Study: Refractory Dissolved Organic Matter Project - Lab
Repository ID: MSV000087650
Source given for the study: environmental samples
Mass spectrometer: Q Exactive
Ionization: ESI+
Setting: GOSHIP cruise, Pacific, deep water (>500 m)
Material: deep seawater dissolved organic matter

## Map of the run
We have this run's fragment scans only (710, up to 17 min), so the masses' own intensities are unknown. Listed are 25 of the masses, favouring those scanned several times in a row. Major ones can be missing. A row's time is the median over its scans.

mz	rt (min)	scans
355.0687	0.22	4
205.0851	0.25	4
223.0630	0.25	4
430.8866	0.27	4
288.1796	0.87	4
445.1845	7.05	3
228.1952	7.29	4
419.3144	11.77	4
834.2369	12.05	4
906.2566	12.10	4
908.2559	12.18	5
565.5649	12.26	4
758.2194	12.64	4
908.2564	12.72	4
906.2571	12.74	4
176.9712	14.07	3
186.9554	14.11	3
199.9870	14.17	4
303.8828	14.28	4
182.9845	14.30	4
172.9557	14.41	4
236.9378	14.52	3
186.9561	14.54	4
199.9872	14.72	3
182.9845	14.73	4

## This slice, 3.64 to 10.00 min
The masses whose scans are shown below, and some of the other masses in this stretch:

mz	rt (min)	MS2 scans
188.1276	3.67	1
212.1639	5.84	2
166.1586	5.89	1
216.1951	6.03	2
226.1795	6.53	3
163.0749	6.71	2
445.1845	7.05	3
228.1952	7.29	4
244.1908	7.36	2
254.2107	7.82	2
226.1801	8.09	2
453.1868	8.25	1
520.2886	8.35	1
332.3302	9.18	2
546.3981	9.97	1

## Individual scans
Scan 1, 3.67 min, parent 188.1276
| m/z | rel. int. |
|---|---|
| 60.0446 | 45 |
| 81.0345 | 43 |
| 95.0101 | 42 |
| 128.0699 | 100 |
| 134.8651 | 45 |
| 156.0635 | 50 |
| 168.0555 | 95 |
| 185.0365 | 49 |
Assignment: C9H18NO3+; most likely C9H17NO3 as [M+H]+. No structure assigned.

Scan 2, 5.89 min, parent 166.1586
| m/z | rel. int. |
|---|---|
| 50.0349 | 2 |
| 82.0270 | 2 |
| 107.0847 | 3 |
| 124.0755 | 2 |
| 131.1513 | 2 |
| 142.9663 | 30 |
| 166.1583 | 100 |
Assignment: Best ion formula, uncertain: C11H20N+. Possibly formed in the source.

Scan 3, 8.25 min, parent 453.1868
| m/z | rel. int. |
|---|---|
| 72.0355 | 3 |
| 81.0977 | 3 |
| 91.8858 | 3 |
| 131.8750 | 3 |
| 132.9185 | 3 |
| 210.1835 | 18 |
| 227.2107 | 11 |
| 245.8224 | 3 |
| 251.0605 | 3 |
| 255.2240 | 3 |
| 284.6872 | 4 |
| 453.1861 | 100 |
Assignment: Best ion formula, uncertain: C24H30NaO7+. This ion alone may not settle the call.

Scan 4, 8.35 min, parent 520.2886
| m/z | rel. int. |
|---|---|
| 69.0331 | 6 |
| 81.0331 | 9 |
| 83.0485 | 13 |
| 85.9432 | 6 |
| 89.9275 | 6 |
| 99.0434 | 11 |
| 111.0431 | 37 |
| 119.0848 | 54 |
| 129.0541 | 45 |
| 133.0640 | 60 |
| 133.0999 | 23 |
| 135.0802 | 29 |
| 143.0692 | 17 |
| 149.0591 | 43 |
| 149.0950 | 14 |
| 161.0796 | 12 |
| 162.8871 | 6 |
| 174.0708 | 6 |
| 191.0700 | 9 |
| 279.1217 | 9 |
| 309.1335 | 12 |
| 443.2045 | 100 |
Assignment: C28H42NO8+; most likely C28H38O8 as [M+NH4]+. No structure assigned.
Peak formulas, by exact mass:
  443.2045 C25H31O7+
  279.1217 C15H19O5+
  191.0700 C11H11O3+
  161.0796 C7H13O4+
  149.0950 C10H13O+
  149.0591 C9H9O2+
  143.0692 C7H11O3+
  135.0802 C9H11O+
  133.0999 C10H13+
  133.0640 C9H9O+
  129.0541 C6H9O3+
  119.0848 C9H11+
  111.0431 C6H7O2+
  99.0434 C5H7O2+
  83.0485 C5H7O+
  81.0331 C5H5O+
  69.0331 C4H5O+

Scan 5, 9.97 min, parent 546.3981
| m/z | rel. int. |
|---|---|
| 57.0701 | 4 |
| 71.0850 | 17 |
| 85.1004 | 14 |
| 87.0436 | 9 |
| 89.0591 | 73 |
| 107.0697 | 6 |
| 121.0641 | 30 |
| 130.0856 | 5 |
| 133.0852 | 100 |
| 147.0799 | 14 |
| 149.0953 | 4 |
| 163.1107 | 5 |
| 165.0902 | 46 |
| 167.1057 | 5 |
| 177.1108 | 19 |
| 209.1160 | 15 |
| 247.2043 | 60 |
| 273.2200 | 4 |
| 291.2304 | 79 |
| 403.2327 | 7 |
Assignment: [M+NH4]+ of C29H52O8; a weak lead is CCCCCCCCCc1ccc(OCCOCCOCCOCCOCCOCCOCCO)cc1 or something close to it. Likely class: Benzene and substituted derivatives.
Peak formulas, by exact mass:
  291.2304 C19H31O2+
  273.2200 C19H29O+
  247.2043 C17H27O+
  209.1160 C12H17O3+
  167.1057 C10H15O2+
  165.0902 C10H13O2+
  163.1107 C11H15O+
  149.0953 C10H13O+
  147.0799 C10H11O+
  121.0641 C8H9O+
  107.0697 C4H11O3+
  87.0436 C4H7O2+
  85.1004 C6H13+
  71.0850 C5H11+
  57.0701 C4H9+
Possible structures for C29H52O8 [M+NH4]+ (probability):
  CCCCCCCCCc1ccc(OCCOCCOCCOCCOCCOCCOCCO)cc1 (0.22)
  CCCCCCC(C)(C)c1ccc(OCCOCCOCCOCCOCCOCCOCCO)cc1 (0.18)
  something else (0.60)

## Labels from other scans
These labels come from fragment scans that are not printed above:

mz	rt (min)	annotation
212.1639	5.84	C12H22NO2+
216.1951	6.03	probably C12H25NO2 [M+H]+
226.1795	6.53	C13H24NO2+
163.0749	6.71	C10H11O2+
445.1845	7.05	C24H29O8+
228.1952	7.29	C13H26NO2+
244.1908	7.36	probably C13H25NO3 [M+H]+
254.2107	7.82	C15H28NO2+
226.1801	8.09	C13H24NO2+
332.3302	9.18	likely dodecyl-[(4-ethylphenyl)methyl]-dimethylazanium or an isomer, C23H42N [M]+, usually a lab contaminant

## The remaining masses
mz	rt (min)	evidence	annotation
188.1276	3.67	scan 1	probably C9H17NO3 [M+H]+
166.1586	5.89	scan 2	tentatively C11H20N+
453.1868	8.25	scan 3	tentatively C24H30NaO7+
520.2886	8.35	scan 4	probably C28H38O8 [M+NH4]+
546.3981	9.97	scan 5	tentatively CCCCCCCCCc1ccc(OCCOCCOCCOCCOCCOCCOCCO)cc1 or an isomer, C29H52O8 [M+NH4]+, usually a lab contaminant